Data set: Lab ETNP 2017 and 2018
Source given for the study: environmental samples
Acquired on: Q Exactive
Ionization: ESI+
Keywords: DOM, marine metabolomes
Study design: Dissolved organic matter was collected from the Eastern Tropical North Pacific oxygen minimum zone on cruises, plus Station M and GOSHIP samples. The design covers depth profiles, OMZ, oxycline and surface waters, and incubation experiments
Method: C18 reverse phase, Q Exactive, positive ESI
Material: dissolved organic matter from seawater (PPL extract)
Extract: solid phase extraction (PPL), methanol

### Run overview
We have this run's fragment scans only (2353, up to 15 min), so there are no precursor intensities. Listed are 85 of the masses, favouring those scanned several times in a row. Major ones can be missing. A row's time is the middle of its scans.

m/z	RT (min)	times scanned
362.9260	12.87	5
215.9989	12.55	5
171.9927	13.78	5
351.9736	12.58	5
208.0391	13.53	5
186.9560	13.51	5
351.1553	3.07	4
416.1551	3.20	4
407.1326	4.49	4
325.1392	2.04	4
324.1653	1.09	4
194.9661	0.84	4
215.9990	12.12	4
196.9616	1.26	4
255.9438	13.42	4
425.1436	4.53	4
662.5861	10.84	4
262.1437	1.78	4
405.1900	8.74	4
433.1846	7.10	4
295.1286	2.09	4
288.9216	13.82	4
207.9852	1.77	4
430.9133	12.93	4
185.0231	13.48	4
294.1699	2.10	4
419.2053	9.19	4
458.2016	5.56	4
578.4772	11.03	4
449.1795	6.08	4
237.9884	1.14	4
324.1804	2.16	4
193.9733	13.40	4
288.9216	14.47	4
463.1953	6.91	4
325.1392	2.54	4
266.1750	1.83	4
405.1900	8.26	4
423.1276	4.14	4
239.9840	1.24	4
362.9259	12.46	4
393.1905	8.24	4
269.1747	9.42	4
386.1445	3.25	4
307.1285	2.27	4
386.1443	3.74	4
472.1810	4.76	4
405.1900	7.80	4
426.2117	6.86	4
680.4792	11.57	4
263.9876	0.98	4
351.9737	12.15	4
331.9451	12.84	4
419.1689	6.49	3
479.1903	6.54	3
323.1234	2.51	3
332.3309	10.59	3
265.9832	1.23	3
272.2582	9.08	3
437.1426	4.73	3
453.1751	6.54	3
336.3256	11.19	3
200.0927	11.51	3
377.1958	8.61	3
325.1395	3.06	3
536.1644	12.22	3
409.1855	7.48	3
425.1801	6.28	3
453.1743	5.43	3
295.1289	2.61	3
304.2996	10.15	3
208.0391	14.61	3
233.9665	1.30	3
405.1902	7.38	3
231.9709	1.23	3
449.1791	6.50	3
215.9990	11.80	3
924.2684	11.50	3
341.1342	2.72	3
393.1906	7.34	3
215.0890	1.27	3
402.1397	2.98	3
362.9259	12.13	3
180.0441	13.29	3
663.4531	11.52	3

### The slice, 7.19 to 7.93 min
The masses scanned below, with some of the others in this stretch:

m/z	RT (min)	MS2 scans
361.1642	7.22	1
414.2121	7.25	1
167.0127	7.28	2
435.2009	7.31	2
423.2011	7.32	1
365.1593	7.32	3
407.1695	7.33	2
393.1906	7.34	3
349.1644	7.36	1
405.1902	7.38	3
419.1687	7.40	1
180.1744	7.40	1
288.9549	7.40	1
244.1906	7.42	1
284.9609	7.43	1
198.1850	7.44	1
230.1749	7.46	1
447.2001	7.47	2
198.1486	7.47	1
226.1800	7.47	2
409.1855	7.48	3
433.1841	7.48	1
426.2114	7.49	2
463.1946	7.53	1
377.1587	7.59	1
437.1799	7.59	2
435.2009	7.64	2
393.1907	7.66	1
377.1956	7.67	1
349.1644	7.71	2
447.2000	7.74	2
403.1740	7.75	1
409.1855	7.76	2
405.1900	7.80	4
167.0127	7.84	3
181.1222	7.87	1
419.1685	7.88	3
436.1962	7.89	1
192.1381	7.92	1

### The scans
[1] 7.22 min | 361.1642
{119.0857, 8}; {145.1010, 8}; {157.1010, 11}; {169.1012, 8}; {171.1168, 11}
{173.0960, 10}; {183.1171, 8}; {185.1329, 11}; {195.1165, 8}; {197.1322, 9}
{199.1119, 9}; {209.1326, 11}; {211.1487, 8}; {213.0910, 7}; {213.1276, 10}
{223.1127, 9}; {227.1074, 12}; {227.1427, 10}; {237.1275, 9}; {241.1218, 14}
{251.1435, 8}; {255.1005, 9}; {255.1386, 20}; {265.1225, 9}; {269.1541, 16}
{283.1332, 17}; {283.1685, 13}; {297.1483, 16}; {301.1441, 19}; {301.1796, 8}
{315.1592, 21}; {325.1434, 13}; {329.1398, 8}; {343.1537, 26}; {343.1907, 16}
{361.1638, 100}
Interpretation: Composition C20H25O6+; not identified further. A better scan would help confirm this.
Assigned peaks: 361.1638 C20H25O6+ (precursor); 343.1537 C20H23O5+ (loss of H2O); 325.1434 C20H21O4+ (loss of 2 H2O); 315.1592 C19H23O4+ (loss of CH2O2); 301.1441 C18H21O4+ (loss of C2H4O2); 297.1483 C19H21O3+ (loss of CH2O2 + H2O); 283.1685 C19H23O2+ (loss of CH2O4); 283.1332 C18H19O3+ (loss of C2H6O3); 269.1541 C18H21O2+ (loss of C2H4O4); 265.1225 C18H17O2+; 255.1386 C17H19O2+; 251.1435 C18H19O+; 241.1218 C16H17O2+; 237.1275 C17H17O+; 227.1427 C16H19O+; 227.1074 C15H15O2+; 223.1127 C16H15O+; 213.1276 C15H17O+; 213.0910 C14H13O2+; 211.1487 C16H19+; 209.1326 C16H17+; 199.1119 C14H15O+; 197.1322 C15H17+; 195.1165 C15H15+; 185.1329 C14H17+; 183.1171 C14H15+; 173.0960 C12H13O+; 171.1168 C13H15+; 169.1012 C13H13+; 157.1010 C12H13+; 145.1010 C11H13+; 119.0857 C9H11+

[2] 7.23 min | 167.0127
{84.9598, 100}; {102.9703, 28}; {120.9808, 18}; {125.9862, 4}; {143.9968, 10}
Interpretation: Reads as inorganic or metal-containing ion.

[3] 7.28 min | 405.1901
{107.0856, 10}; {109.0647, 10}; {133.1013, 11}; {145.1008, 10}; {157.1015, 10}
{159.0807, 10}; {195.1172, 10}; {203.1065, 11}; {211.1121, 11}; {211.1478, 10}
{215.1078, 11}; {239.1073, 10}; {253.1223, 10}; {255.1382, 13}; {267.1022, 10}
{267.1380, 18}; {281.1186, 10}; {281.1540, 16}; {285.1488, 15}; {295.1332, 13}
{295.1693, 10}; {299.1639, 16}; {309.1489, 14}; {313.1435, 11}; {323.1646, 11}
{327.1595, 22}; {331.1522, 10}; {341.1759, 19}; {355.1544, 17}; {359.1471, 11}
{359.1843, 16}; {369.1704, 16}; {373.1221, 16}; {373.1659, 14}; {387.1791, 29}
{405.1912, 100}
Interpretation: Ion C22H29O7+, likely [M+H]+ of C22H28O7; structure open.
Assigned peaks: 405.1912 C22H29O7+ (precursor); 387.1791 C22H27O6+ (loss of H2O); 369.1704 C22H25O5+ (loss of 2 H2O); 359.1843 C21H27O5+ (loss of CH2O2); 355.1544 C21H23O5+; 327.1595 C20H23O4+ (loss of C2H6O3); 323.1646 C21H23O3+; 313.1435 C19H21O4+ (loss of C3H8O3); 309.1489 C20H21O3+; 299.1639 C19H23O3+; 295.1693 C20H23O2+; 295.1332 C19H19O3+; 285.1488 C18H21O3+; 281.1540 C19H21O2+; 267.1380 C18H19O2+; 255.1382 C17H19O2+; 253.1223 C17H17O2+; 239.1073 C16H15O2+; 211.1478 C16H19+; 211.1121 C15H15O+; 203.1065 C13H15O2+; 195.1172 C15H15+; 159.0807 C11H11O+; 157.1015 C12H13+; 145.1008 C11H13+; 133.1013 C10H13+; 109.0647 C7H9O+; 107.0856 C8H11+

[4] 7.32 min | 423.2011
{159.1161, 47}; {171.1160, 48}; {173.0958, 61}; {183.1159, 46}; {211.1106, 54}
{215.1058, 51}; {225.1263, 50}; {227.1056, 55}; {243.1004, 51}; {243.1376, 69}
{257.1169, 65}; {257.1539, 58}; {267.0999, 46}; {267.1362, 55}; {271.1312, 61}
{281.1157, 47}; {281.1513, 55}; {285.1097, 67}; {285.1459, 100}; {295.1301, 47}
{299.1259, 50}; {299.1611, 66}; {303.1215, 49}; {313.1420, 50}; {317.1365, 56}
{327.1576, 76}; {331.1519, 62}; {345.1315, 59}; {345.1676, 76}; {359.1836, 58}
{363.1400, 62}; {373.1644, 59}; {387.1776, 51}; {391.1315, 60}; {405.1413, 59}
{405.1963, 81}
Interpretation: Composition C22H31O8+; not identified further. A better scan would help confirm this.

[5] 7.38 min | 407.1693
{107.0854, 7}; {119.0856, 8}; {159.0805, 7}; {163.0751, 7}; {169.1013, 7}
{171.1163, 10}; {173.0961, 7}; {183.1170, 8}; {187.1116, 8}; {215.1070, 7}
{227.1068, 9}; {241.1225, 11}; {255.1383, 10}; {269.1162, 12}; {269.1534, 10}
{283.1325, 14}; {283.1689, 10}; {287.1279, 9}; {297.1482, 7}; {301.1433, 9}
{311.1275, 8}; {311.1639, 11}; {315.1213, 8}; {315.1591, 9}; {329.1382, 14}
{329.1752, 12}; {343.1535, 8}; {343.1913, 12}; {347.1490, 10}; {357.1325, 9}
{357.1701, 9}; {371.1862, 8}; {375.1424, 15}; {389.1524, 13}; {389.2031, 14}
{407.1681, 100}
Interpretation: Ion C21H27O8+, likely [M+H]+ of C21H26O8; structure open.
Assigned peaks: 407.1681 C21H27O8+ (precursor); 357.1325 C20H21O6+; 347.1490 C19H23O6+ (loss of C2H4O2); 343.1535 C20H23O5+ (loss of CH2O2 + H2O); 329.1752 C20H25O4+ (loss of CH2O4); 329.1382 C19H21O5+ (loss of C2H6O3); 315.1591 C19H23O4+ (loss of C2H4O4); 311.1639 C20H23O3+ (loss of CH4O5); 311.1275 C19H19O4+; 301.1433 C18H21O4+; 297.1482 C19H21O3+; 287.1279 C17H19O4+; 283.1689 C19H23O2+; 283.1325 C18H19O3+; 269.1534 C18H21O2+; 269.1162 C17H17O3+; 255.1383 C17H19O2+; 241.1225 C16H17O2+; 227.1068 C15H15O2+; 215.1070 C14H15O2+; 187.1116 C13H15O+; 183.1170 C14H15+; 173.0961 C12H13O+; 171.1163 C13H15+; 169.1013 C13H13+; 163.0751 C10H11O2+; 159.0805 C11H11O+; 119.0856 C9H11+; 107.0854 C8H11+

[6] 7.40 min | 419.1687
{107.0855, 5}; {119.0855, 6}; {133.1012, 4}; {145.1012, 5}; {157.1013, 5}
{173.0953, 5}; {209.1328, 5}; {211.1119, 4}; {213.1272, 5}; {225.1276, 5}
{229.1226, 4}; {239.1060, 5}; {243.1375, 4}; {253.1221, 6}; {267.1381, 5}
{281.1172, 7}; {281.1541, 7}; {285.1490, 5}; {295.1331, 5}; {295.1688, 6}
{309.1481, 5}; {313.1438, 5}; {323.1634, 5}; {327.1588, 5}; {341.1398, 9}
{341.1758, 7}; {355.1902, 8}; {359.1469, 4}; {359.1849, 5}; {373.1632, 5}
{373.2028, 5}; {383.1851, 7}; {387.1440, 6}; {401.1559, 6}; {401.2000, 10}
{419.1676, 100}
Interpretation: Best ion formula, uncertain: C22H27O8+. Another ion of the same compound would help confirm this.
Assigned peaks: 419.1676 C22H27O8+ (precursor); 387.1440 C21H23O7+ (loss of CH4O); 341.1758 C21H25O4+ (loss of CH2O4); 327.1588 C20H23O4+ (loss of C2H4O4); 323.1634 C21H23O3+ (loss of CH4O5); 313.1438 C19H21O4+; 309.1481 C20H21O3+; 295.1688 C20H23O2+; 295.1331 C19H19O3+; 285.1490 C18H21O3+; 281.1541 C19H21O2+; 281.1172 C18H17O3+; 267.1381 C18H19O2+; 253.1221 C17H17O2+; 243.1375 C16H19O2+; 239.1060 C16H15O2+; 229.1226 C15H17O2+; 225.1276 C16H17O+; 213.1272 C15H17O+; 211.1119 C15H15O+; 209.1328 C16H17+; 173.0953 C12H13O+; 157.1013 C12H13+; 145.1012 C11H13+; 133.1012 C10H13+; 119.0855 C9H11+; 107.0855 C8H11+

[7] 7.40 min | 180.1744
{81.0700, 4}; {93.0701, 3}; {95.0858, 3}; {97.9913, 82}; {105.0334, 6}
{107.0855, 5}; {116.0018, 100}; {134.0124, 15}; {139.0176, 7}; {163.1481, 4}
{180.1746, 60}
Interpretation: Composition C12H22N+; not identified further. A better scan would help confirm this. Much of the strong signal is not assigned to this ion.

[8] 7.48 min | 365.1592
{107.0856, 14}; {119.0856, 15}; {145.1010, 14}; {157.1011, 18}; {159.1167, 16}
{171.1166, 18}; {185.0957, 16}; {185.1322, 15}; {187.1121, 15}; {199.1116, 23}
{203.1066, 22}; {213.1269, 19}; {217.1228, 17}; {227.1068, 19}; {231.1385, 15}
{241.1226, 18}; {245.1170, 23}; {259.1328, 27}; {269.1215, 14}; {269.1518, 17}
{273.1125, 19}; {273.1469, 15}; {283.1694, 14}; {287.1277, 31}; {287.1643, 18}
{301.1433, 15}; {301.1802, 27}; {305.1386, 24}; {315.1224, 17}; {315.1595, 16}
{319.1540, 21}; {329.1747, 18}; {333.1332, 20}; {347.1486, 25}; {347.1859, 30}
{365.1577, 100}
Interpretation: Ion C19H25O7+, likely [M+H]+ of C19H24O7; structure open.
Assigned peaks: 365.1577 C19H25O7+ (precursor); 347.1486 C19H23O6+ (loss of H2O); 333.1332 C18H21O6+ (loss of CH4O); 319.1540 C18H23O5+ (loss of CH2O2); 315.1224 C18H19O5+; 305.1386 C17H21O5+ (loss of C2H4O2); 301.1433 C18H21O4+ (loss of CH2O2 + H2O); 287.1643 C18H23O3+ (loss of CH2O4); 287.1277 C17H19O4+ (loss of C2H6O3); 273.1125 C16H17O4+ (loss of C3H8O3); 259.1328 C16H19O3+; 245.1170 C15H17O3+; 241.1226 C16H17O2+; 231.1385 C15H19O2+; 227.1068 C15H15O2+; 217.1228 C14H17O2+; 213.1269 C15H17O+; 203.1066 C13H15O2+; 199.1116 C14H15O+; 187.1121 C13H15O+; 185.1322 C14H17+; 185.0957 C13H13O+; 171.1166 C13H15+; 159.1167 C12H15+; 157.1011 C12H13+; 145.1010 C11H13+; 119.0856 C9H11+; 107.0856 C8H11+

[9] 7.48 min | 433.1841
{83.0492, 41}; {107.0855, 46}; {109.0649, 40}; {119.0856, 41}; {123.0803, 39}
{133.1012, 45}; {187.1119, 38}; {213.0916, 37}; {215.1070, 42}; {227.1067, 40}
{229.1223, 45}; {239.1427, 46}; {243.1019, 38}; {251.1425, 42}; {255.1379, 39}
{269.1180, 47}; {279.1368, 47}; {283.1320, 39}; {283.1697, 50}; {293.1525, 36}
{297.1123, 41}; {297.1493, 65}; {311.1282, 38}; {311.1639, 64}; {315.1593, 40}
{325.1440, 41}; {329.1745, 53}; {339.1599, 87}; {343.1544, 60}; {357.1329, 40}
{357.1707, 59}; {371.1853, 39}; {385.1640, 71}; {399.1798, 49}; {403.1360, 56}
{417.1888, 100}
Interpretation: Best ion formula, uncertain: C23H29O8+. A better scan would help confirm this.
Assigned peaks: 385.1640 C22H25O6+ (loss of CH4O2); 371.1853 C22H27O5+ (loss of CH2O3); 357.1707 C21H25O5+ (loss of C2H4O3); 357.1329 C20H21O6+ (loss of C3H8O2); 343.1544 C20H23O5+ (loss of C3H6O3); 339.1599 C21H23O4+ (loss of C2H6O4); 329.1745 C20H25O4+; 325.1440 C20H21O4+; 315.1593 C19H23O4+; 311.1639 C20H23O3+; 311.1282 C19H19O4+; 297.1493 C19H21O3+; 297.1123 C18H17O4+; 283.1697 C19H23O2+; 283.1320 C18H19O3+; 269.1180 C17H17O3+; 255.1379 C17H19O2+; 251.1425 C18H19O+; 243.1019 C15H15O3+; 239.1427 C17H19O+; 229.1223 C15H17O2+; 227.1067 C15H15O2+; 215.1070 C14H15O2+; 213.0916 C14H13O2+; 187.1119 C13H15O+; 133.1012 C10H13+; 123.0803 C8H11O+; 119.0856 C9H11+; 109.0649 C7H9O+; 107.0855 C8H11+; 83.0492 C5H7O+

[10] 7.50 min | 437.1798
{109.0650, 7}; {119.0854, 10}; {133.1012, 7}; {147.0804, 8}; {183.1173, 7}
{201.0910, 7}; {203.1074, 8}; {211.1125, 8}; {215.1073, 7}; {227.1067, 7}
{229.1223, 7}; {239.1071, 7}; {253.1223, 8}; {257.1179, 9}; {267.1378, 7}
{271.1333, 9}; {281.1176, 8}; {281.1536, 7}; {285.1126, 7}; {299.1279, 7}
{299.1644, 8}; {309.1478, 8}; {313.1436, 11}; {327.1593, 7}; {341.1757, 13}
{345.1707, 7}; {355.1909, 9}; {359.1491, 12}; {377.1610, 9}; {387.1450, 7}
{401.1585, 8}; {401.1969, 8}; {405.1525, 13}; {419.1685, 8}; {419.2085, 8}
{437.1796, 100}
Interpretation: Ion C22H29O9+, likely [M+H]+ of C22H28O9; structure open.
Assigned peaks: 437.1796 C22H29O9+ (precursor); 401.1585 C22H25O7+ (loss of 2 H2O); 387.1450 C21H23O7+; 359.1491 C20H23O6+ (loss of C2H6O3); 345.1707 C20H25O5+ (loss of C2H4O4); 341.1757 C21H25O4+ (loss of CH4O5); 327.1593 C20H23O4+; 313.1436 C19H21O4+; 309.1478 C20H21O3+; 299.1644 C19H23O3+; 299.1279 C18H19O4+; 285.1126 C17H17O4+; 281.1536 C19H21O2+; 271.1333 C17H19O3+; 267.1378 C18H19O2+; 257.1179 C16H17O3+; 253.1223 C17H17O2+; 239.1071 C16H15O2+; 229.1223 C15H17O2+; 227.1067 C15H15O2+; 215.1073 C14H15O2+; 211.1125 C15H15O+; 203.1074 C13H15O2+; 201.0910 C13H13O2+; 183.1173 C14H15+; 147.0804 C10H11O+; 133.1012 C10H13+; 119.0854 C9H11+; 109.0650 C7H9O+

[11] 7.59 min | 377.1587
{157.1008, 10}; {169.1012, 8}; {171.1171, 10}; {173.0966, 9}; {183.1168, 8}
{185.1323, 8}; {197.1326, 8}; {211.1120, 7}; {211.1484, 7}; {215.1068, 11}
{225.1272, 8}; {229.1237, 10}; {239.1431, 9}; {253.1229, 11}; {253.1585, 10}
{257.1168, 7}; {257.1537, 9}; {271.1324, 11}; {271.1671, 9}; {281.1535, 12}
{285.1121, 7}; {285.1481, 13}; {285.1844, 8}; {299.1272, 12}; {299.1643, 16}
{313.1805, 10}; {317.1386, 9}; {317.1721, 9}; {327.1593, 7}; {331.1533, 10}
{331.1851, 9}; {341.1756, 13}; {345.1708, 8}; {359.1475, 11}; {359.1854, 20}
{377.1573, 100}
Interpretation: Composition C20H25O7+; not identified further. May be an in-source fragment.
Assigned peaks: 377.1573 C20H25O7+ (precursor); 331.1533 C19H23O5+ (loss of CH2O2); 317.1386 C18H21O5+ (loss of C2H4O2); 299.1643 C19H23O3+ (loss of CH2O4); 299.1272 C18H19O4+ (loss of C2H6O3); 285.1481 C18H21O3+ (loss of C2H4O4); 285.1121 C17H17O4+ (loss of C3H8O3); 281.1535 C19H21O2+ (loss of CH4O5); 271.1324 C17H19O3+; 257.1537 C17H21O2+; 257.1168 C16H17O3+; 253.1585 C18H21O+; 253.1229 C17H17O2+; 239.1431 C17H19O+; 225.1272 C16H17O+; 215.1068 C14H15O2+; 211.1484 C16H19+; 211.1120 C15H15O+; 197.1326 C15H17+; 185.1323 C14H17+; 183.1168 C14H15+; 173.0966 C12H13O+; 171.1171 C13H15+; 169.1012 C13H13+; 157.1008 C12H13+

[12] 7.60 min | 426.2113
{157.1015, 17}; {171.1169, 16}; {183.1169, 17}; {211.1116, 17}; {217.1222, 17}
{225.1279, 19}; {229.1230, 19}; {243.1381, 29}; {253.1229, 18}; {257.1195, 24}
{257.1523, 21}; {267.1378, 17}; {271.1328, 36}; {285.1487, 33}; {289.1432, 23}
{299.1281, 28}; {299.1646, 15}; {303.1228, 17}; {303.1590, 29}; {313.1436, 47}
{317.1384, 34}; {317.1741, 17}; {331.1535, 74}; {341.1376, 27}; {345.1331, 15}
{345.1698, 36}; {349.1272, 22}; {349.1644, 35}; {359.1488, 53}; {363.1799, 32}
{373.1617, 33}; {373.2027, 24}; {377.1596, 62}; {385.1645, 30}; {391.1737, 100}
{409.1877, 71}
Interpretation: Ion C21H32NO8+, likely [M+NH4]+ of C21H28O8; structure open.
Assigned peaks: 377.1596 C20H25O7+; 363.1799 C20H27O6+ (loss of CH5NO2); 359.1488 C20H23O6+; 349.1644 C19H25O6+ (loss of C2H7NO2); 349.1272 C18H21O7+; 345.1698 C20H25O5+; 345.1331 C19H21O6+; 341.1376 C20H21O5+; 331.1535 C19H23O5+; 317.1741 C19H25O4+; 317.1384 C18H21O5+; 313.1436 C19H21O4+; 303.1590 C18H23O4+; 299.1646 C19H23O3+; 299.1281 C18H19O4+; 289.1432 C17H21O4+; 285.1487 C18H21O3+; 267.1378 C18H19O2+; 243.1381 C16H19O2+; 229.1230 C15H17O2+; 225.1279 C16H17O+; 217.1222 C14H17O2+; 211.1116 C15H15O+; 183.1169 C14H15+; 171.1169 C13H15+; 157.1015 C12H13+

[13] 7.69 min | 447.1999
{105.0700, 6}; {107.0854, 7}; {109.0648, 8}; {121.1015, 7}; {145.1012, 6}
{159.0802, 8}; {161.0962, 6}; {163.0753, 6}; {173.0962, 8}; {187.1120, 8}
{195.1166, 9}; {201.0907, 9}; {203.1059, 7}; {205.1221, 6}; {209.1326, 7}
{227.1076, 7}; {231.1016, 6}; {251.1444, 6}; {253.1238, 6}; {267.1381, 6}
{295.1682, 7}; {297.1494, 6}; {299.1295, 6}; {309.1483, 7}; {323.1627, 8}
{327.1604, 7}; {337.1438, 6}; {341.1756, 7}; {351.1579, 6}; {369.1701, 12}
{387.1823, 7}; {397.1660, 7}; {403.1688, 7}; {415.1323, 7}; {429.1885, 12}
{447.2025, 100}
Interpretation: Composition C24H31O8+; not identified further. A better scan would help confirm this.
Assigned peaks: 447.2025 C24H31O8+ (precursor); 369.1701 C22H25O5+ (loss of C2H6O3); 351.1579 C22H23O4+; 341.1756 C21H25O4+; 337.1438 C21H21O4+; 309.1483 C20H21O3+; 297.1494 C19H21O3+; 267.1381 C18H19O2+; 231.1016 C14H15O3+; 227.1076 C15H15O2+; 209.1326 C16H17+; 205.1221 C13H17O2+; 203.1059 C13H15O2+; 201.0907 C13H13O2+; 195.1166 C15H15+; 187.1120 C13H15O+; 173.0962 C12H13O+; 163.0753 C10H11O2+; 161.0962 C11H13O+; 159.0802 C11H11O+; 145.1012 C11H13+; 121.1015 C9H13+; 109.0648 C7H9O+; 107.0854 C8H11+; 105.0700 C8H9+

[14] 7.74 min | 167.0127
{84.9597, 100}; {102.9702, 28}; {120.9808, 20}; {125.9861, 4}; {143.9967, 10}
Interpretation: Reads as inorganic or metal-containing ion.

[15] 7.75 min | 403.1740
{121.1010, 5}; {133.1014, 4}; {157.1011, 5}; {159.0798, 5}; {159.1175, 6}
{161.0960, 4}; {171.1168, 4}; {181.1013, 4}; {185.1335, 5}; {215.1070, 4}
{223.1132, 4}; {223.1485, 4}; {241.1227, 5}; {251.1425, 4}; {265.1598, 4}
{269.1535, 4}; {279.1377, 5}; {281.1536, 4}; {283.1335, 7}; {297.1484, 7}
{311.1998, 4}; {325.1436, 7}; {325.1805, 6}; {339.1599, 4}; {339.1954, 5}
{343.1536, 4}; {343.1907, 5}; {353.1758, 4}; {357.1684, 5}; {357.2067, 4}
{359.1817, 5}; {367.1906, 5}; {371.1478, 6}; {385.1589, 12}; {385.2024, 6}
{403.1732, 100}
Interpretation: Best ion formula, uncertain: C22H27O7+.
Assigned peaks: 403.1732 C22H27O7+ (precursor); 371.1478 C21H23O6+ (loss of CH4O); 343.1536 C20H23O5+ (loss of C2H4O2); 339.1599 C21H23O4+ (loss of CH2O2 + H2O); 325.1805 C21H25O3+ (loss of CH2O4); 325.1436 C20H21O4+ (loss of C2H6O3); 297.1484 C19H21O3+; 283.1335 C18H19O3+; 281.1536 C19H21O2+; 279.1377 C19H19O2+; 269.1535 C18H21O2+; 251.1425 C18H19O+; 241.1227 C16H17O2+; 223.1485 C17H19+; 215.1070 C14H15O2+; 185.1335 C14H17+; 181.1013 C14H13+; 171.1168 C13H15+; 161.0960 C11H13O+; 159.1175 C12H15+; 159.0798 C11H11O+; 157.1011 C12H13+; 133.1014 C10H13+; 121.1010 C9H13+

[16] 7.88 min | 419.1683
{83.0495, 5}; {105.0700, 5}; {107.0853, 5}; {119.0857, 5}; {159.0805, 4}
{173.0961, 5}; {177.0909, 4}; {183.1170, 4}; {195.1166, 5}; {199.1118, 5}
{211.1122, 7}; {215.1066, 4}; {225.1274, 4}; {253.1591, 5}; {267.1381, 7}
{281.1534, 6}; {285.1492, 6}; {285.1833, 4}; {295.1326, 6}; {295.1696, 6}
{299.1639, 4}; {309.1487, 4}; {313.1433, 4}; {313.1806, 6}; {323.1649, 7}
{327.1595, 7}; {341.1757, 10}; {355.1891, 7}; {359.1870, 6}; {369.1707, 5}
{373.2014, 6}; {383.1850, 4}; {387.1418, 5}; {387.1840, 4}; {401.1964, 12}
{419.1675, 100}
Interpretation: Best ion formula, uncertain: C22H27O8+. A better scan would help confirm this.
Assigned peaks: 419.1675 C22H27O8+ (precursor); 341.1757 C21H25O4+ (loss of CH2O4); 327.1595 C20H23O4+ (loss of C2H4O4); 323.1649 C21H23O3+ (loss of CH4O5); 313.1806 C20H25O3+; 313.1433 C19H21O4+; 309.1487 C20H21O3+; 299.1639 C19H23O3+; 295.1696 C20H23O2+; 295.1326 C19H19O3+; 285.1492 C18H21O3+; 281.1534 C19H21O2+; 267.1381 C18H19O2+; 253.1591 C18H21O+; 225.1274 C16H17O+; 215.1066 C14H15O2+; 211.1122 C15H15O+; 199.1118 C14H15O+; 195.1166 C15H15+; 183.1170 C14H15+; 177.0909 C11H13O2+; 173.0961 C12H13O+; 159.0805 C11H11O+; 119.0857 C9H11+; 107.0853 C8H11+; 105.0700 C8H9+; 83.0495 C5H7O+

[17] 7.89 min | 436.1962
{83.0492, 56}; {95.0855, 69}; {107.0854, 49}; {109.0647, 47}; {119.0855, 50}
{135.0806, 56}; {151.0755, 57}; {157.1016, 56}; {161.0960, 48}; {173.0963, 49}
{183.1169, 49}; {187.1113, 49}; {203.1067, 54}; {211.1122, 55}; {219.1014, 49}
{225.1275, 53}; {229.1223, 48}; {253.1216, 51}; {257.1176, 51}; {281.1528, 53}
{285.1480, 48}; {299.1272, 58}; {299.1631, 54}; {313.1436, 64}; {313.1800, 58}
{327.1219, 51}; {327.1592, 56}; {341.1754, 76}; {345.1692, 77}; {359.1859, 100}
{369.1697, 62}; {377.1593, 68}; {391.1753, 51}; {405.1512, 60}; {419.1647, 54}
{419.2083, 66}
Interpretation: Ion C22H30NO8+, likely [M+NH4]+ of C22H26O8; structure open.
Assigned peaks: 391.1753 C21H27O7+ (loss of CH3NO); 377.1593 C20H25O7+ (loss of C2H5NO); 359.1859 C21H27O5+ (loss of CH3NO3); 345.1692 C20H25O5+ (loss of C2H5NO3); 341.1754 C21H25O4+ (loss of CH5NO4); 327.1592 C20H23O4+; 327.1219 C19H19O5+; 313.1800 C20H25O3+; 313.1436 C19H21O4+; 299.1272 C18H19O4+; 285.1480 C18H21O3+; 281.1528 C19H21O2+; 257.1176 C16H17O3+; 253.1216 C17H17O2+; 229.1223 C15H17O2+; 225.1275 C16H17O+; 219.1014 C13H15O3+; 211.1122 C15H15O+; 203.1067 C13H15O2+; 187.1113 C13H15O+; 183.1169 C14H15+; 173.0963 C12H13O+; 161.0960 C11H13O+; 157.1016 C12H13+; 151.0755 C9H11O2+; 135.0806 C9H11O+; 119.0855 C9H11+; 109.0647 C7H9O+; 107.0854 C8H11+; 95.0855 C7H11+; 83.0492 C5H7O+
Structure candidates for C22H26O8 [M+NH4]+, most likely first: 19% CC(=O)OC1CC(C(=O)O)C2(C)CCC3C(=O)OC(c4ccoc4)CC3(C)C2C1=O; 81% other

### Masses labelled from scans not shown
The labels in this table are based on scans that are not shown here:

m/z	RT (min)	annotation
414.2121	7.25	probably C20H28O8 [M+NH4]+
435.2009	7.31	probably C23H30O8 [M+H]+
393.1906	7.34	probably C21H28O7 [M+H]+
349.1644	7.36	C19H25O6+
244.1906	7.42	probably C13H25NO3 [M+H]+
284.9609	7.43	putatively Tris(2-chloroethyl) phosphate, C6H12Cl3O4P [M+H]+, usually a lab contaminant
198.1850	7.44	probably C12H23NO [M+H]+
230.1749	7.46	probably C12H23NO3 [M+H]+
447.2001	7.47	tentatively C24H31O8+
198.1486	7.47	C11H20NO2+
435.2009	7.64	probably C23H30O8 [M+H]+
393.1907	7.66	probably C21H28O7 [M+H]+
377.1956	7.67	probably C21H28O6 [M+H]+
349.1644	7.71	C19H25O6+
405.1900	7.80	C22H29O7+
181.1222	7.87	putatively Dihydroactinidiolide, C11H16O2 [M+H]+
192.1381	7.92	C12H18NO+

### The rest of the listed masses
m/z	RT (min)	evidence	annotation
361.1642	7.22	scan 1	probably C20H25O6+
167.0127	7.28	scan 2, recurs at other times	probably an inorganic or metal-containing ion (perhaps background, or a peak's tail)
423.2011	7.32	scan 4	probably C22H31O8+
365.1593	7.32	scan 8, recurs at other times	probably C19H24O7 [M+H]+ (perhaps background, or a peak's tail)
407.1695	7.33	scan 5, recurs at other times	probably C21H26O8 [M+H]+ (perhaps background, or a peak's tail)
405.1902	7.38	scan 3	probably C22H28O7 [M+H]+
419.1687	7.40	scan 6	tentatively C22H27O8+
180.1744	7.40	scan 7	probably C12H22N+ (the spectrum may be mixed)
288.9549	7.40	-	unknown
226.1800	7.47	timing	probably [M+H-H2O]+ of the molecule that gives 244.1906 (C13H25NO3)
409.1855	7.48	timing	probably [M+H]+ of the molecule that gives 426.2114 (C21H28O8)
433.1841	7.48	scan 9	tentatively C23H29O8+
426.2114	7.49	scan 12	probably C21H28O8 [M+NH4]+
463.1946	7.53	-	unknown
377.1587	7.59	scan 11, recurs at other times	C20H25O7+ (perhaps background, or a peak's tail)
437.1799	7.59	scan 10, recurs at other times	probably C22H28O9 [M+H]+ (perhaps background, or a peak's tail)
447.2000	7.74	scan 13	probably C24H31O8+
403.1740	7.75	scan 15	tentatively C22H27O7+
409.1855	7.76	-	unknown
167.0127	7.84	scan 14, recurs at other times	probably an inorganic or metal-containing ion (perhaps background, or a peak's tail)
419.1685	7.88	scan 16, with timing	probably [M+H]+ of the molecule that gives 436.1962 (C22H26O8)
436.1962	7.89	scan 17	probably C22H26O8 [M+NH4]+

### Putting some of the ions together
- At 7.42 min, 2 masses probably come from one molecule, C13H25NO3: 244.1906 [M+H]+ and 226.1800 [M+H-H2O]+.
- At 7.49 min, 2 masses probably come from one molecule, C21H28O8: 426.2114 [M+NH4]+ and 409.1855 [M+H]+.
- At 7.89 min, 2 masses probably come from one molecule, C22H26O8: 436.1962 [M+NH4]+ and 419.1685 [M+H]+.